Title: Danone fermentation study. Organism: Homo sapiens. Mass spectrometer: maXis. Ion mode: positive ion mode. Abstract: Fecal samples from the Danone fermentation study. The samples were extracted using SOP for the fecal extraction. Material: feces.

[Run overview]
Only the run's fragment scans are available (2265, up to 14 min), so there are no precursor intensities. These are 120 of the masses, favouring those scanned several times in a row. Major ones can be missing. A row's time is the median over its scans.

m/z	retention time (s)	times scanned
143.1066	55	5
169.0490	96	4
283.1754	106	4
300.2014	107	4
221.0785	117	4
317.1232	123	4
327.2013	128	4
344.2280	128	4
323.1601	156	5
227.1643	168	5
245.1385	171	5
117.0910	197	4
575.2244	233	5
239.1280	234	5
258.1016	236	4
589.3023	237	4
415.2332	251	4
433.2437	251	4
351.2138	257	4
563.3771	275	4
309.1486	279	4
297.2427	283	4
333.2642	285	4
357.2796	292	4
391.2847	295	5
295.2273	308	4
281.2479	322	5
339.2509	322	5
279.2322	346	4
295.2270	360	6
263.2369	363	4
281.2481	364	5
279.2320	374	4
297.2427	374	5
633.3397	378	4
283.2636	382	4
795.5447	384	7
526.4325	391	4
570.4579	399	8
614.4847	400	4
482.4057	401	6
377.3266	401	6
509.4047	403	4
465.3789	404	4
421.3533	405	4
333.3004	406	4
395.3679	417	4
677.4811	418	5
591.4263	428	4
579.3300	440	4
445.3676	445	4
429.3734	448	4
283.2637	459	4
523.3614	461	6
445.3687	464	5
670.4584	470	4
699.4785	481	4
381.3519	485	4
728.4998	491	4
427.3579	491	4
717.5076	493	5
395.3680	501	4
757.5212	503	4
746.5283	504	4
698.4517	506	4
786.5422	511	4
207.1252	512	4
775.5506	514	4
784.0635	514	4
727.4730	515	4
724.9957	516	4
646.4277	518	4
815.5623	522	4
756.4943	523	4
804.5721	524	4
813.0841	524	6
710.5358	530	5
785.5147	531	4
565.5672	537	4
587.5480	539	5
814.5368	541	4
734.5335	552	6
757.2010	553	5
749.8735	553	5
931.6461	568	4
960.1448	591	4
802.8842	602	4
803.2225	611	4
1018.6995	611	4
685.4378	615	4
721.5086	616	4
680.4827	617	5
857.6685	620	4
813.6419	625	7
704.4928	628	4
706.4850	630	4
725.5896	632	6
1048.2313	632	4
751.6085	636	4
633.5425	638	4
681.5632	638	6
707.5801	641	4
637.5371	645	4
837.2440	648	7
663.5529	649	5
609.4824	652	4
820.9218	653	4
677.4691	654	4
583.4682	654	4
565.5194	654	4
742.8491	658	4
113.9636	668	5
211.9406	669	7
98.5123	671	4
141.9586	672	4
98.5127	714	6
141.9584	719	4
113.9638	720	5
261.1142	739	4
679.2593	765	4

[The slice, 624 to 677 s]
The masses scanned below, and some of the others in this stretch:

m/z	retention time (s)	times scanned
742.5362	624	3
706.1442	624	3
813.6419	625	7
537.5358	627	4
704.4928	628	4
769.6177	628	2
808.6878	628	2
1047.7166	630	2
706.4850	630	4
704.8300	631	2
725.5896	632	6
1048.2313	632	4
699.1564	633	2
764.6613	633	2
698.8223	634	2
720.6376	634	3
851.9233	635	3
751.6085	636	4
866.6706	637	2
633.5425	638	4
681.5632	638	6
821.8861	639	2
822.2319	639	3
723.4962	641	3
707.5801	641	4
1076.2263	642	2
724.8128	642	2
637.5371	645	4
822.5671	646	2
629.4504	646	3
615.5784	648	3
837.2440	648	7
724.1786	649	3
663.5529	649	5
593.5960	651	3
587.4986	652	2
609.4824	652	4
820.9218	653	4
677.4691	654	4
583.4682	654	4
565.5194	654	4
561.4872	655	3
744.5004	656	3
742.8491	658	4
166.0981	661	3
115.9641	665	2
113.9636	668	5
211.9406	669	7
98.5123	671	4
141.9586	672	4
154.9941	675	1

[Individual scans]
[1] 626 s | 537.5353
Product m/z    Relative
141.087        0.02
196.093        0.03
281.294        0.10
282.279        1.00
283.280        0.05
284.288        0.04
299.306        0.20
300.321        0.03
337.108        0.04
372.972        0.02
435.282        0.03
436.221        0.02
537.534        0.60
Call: [M+H]+ of C34H68N2O2; a weak lead is N-[2-(hexadecanoylamino)ethyl]hexadecanamide, CCCCCCCCCCCCCCCC(=O)NCCNC(=O)CCCCCCCCCCCCCCC or something close to it. This scan alone may not settle the call.
Peak assignments: 537.534: C34H69N2O2+ precursor; 299.306: C18H39N2O+; 282.279: C18H36NO+; 281.294: C18H37N2+

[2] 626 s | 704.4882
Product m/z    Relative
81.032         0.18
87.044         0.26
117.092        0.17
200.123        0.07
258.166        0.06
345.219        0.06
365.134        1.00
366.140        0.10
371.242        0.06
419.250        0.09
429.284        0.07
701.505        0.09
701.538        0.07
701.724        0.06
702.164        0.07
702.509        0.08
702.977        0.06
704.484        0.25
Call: Small ions: 117.092 C6H13O2+, 87.044 C4H7O2+.

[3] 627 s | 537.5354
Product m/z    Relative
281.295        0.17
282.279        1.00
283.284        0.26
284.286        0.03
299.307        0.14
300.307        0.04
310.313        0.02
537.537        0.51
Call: [M+H]+ of C34H68N2O2; a weak lead is N-[2-(hexadecanoylamino)ethyl]hexadecanamide, CCCCCCCCCCCCCCCC(=O)NCCNC(=O)CCCCCCCCCCCCCCC or something close to it. This scan alone may not settle the call.
Peak assignments: 537.537: C34H69N2O2+ precursor; 282.279: C18H36NO+; 281.295: C18H37N2+

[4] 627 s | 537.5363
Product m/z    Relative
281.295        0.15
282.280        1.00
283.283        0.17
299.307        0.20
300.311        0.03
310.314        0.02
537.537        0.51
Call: [M+H]+ of C34H68N2O2; a weak lead is N-[2-(hexadecanoylamino)ethyl]hexadecanamide, CCCCCCCCCCCCCCCC(=O)NCCNC(=O)CCCCCCCCCCCCCCC or something close to it. Class: Fatty Acyls.
Peak assignments: 537.537: C34H69N2O2+ precursor; 299.307: C18H39N2O+; 282.280: C18H36NO+; 281.295: C18H37N2+

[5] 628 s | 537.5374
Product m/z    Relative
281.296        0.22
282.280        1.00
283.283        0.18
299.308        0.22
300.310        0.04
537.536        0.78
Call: [M+H]+ of C34H68N2O2; a weak lead is N-[2-(hexadecanoylamino)ethyl]hexadecanamide, CCCCCCCCCCCCCCCC(=O)NCCNC(=O)CCCCCCCCCCCCCCC or something close to it. Class: Fatty Acyls.
Peak assignments: 537.536: C34H69N2O2+ precursor; 282.280: C18H36NO+; 281.296: C18H37N2+

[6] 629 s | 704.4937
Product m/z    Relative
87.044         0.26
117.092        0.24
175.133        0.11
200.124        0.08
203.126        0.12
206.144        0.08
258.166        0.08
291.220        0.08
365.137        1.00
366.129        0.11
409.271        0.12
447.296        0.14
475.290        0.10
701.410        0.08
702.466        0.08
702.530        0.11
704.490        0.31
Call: Small ions: 117.092 C6H13O2+, 87.044 C4H7O2+.

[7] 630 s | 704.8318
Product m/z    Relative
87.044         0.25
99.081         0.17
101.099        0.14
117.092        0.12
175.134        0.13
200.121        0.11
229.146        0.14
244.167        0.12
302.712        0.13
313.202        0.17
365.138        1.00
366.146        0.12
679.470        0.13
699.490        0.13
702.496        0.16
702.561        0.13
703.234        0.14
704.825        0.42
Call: Small ions: 117.092 C6H13O2+, 87.044 C4H7O2+.

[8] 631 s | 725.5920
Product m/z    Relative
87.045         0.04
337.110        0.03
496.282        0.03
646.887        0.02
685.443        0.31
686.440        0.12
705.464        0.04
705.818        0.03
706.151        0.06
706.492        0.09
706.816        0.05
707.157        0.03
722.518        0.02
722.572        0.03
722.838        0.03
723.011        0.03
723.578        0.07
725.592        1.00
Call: Small ions: 87.045 C4H7O2+.

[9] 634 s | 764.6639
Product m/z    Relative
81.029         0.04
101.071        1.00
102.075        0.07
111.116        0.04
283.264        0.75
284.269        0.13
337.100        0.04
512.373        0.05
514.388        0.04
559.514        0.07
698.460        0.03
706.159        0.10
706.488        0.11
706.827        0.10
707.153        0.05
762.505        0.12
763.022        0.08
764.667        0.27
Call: Ion formula probably C43H90NO9+.

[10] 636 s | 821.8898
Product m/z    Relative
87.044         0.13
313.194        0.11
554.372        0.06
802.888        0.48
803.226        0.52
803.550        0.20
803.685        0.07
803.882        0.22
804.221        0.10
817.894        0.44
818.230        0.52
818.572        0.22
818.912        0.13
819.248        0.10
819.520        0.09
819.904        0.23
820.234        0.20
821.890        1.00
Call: Neutral losses: H2O to 803.882. Small ions: 87.044 C4H7O2+.

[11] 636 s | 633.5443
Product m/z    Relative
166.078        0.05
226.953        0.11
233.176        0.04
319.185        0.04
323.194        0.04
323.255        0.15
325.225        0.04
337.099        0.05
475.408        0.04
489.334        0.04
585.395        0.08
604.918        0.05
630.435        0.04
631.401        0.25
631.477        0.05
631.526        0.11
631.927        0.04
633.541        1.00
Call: Ion formula probably C38H74NaO5+. This ion alone may not settle the call.

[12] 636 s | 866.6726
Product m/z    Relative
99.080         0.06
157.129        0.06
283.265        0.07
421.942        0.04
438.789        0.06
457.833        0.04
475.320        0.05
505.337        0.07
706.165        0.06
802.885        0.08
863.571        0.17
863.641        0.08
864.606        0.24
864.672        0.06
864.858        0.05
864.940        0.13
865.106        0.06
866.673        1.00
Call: Ion formula probably C48H93NNaO10+. This ion alone may not settle the call.

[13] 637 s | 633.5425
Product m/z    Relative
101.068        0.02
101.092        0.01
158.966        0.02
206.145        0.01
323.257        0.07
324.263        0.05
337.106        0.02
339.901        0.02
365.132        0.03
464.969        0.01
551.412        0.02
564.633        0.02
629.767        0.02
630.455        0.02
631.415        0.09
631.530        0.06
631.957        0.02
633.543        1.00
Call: Ion formula probably C38H74NaO5+. This ion alone may not settle the call.

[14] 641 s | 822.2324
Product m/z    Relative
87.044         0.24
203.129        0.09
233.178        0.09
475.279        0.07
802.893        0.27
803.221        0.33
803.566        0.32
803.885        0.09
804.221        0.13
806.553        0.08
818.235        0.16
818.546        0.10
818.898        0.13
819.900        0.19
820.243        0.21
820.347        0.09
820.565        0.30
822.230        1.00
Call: Neutral losses: H2O to 804.221. Small ions: 87.044 C4H7O2+.

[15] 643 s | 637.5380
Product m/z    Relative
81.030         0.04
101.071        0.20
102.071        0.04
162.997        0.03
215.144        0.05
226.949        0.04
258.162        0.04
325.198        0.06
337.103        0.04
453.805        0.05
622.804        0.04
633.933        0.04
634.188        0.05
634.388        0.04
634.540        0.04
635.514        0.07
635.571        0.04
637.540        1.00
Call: Likely inorganic or metal-containing ion. This scan alone may not settle the call.

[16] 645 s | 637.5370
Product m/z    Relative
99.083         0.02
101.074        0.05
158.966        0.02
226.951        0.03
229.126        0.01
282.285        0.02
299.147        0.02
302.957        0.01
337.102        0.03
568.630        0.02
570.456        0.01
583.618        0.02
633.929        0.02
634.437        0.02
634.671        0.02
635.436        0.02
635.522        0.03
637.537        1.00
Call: Likely inorganic or metal-containing ion. This scan alone may not settle the call.

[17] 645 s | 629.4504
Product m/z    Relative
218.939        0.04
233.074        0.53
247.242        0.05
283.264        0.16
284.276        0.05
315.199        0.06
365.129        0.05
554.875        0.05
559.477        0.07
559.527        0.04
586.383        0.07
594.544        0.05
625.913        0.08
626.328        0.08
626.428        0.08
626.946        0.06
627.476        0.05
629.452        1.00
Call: Ion formula probably C37H61N2O6+. This scan alone may not settle the call.

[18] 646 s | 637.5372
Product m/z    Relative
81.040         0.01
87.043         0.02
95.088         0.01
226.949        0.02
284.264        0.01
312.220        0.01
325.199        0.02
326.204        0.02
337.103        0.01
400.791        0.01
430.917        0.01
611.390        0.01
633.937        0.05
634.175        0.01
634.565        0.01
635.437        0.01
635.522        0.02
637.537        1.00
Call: Likely inorganic or metal-containing ion. This scan alone may not settle the call.

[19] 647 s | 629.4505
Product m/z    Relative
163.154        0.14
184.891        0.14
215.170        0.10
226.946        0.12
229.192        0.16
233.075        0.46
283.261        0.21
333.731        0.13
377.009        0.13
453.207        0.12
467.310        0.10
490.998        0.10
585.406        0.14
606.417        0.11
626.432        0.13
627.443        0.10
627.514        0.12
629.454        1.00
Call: Ion formula probably C37H61N2O6+. This scan alone may not settle the call.

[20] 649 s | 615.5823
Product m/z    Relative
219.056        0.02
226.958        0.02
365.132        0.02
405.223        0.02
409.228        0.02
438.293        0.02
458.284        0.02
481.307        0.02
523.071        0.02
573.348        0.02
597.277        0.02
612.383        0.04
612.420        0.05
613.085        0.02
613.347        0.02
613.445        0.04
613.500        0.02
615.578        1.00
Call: Ion formula probably C38H76N2NaO2+. This ion alone may not settle the call.

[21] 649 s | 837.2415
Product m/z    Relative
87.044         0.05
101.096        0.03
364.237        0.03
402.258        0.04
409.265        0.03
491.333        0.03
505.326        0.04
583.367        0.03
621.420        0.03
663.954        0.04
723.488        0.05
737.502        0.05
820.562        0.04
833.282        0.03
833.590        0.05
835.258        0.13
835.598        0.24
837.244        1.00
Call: Small ions: 101.096 C6H13O+, 87.044 C4H7O2+.

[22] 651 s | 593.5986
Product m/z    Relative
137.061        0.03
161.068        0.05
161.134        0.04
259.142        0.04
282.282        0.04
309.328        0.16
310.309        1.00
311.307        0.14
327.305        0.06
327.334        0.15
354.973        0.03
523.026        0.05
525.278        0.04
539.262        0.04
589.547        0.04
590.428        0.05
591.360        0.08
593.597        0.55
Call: Ion formula probably C38H77N2O2+. This scan alone may not settle the call.

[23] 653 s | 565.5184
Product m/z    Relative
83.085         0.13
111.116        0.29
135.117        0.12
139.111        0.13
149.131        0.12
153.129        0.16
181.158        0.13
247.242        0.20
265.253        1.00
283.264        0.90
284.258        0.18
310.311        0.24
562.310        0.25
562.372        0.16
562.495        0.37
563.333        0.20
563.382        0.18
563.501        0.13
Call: The ion is C36H69O4+. Class: Fatty Acyls.
Peak assignments: 283.264: C18H35O2+; 265.253: C18H33O+; 247.242: C18H31+; 181.158: C12H21O+; 139.111: C9H15O+; 135.117: C10H15+; 111.116: C8H15+; 83.085: C6H11+

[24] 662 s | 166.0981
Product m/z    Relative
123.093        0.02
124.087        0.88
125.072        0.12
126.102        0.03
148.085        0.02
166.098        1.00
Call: Ion C8H12N3O+, likely [M+H]+ of C8H11N3O; structure open. Class: Organonitrogen compounds.
Peak assignments: 166.098: C8H12N3O+ precursor; 125.072: C6H9N2O+ loss of C2H3N; 124.087: C6H10N3+ loss of C2H2O
Chance of each structure for C8H11N3O [M+H]+: N-(4,6-dimethylpyrimidin-2-yl)acetamide, CC(=O)Nc1nc(C)cc(C)n1, p=5%; N-(2,5-dimethylpyrimidin-4-yl)acetamide, CC(=O)Nc1nc(C)ncc1C (in silico), p=5%; other, p=90%

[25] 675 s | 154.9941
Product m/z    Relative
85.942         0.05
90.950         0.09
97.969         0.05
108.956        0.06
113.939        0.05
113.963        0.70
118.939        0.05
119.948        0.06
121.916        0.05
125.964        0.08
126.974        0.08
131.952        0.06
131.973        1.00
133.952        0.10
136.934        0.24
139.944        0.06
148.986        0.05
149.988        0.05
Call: Likely inorganic or metal-containing ion.

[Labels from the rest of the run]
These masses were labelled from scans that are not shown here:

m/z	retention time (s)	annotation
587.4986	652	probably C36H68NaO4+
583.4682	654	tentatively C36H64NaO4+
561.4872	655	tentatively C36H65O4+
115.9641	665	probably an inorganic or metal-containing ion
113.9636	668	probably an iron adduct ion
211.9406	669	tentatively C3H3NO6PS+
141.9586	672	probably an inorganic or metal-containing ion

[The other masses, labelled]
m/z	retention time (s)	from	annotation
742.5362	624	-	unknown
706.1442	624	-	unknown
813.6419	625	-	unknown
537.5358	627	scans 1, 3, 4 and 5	tentatively N-[2-(hexadecanoylamino)ethyl]hexadecanamide or an isomer, C34H68N2O2 [M+H]+, usually a lab contaminant
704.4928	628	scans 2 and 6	unknown
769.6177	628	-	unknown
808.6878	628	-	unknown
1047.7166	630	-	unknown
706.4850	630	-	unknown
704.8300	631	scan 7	unknown
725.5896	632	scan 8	unknown
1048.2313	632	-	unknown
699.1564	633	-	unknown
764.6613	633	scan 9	tentatively C43H90NO9+
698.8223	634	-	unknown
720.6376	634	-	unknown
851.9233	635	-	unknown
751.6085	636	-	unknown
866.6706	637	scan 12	tentatively C48H93NNaO10+
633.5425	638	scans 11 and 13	tentatively C38H74NaO5+
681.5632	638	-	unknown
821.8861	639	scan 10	unknown
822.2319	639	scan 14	unknown
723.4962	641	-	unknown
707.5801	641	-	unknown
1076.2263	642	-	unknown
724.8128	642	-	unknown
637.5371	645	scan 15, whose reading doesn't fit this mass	unknown
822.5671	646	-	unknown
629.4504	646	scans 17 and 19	tentatively C37H61N2O6+
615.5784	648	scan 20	tentatively C38H76N2NaO2+
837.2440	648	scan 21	unknown
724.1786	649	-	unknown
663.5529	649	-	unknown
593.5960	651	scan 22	tentatively C38H77N2O2+
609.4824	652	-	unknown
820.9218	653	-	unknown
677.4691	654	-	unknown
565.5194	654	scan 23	C36H69O4+
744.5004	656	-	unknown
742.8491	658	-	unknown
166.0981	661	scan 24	probably C8H11N3O [M+H]+
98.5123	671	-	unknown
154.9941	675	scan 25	probably an inorganic or metal-containing ion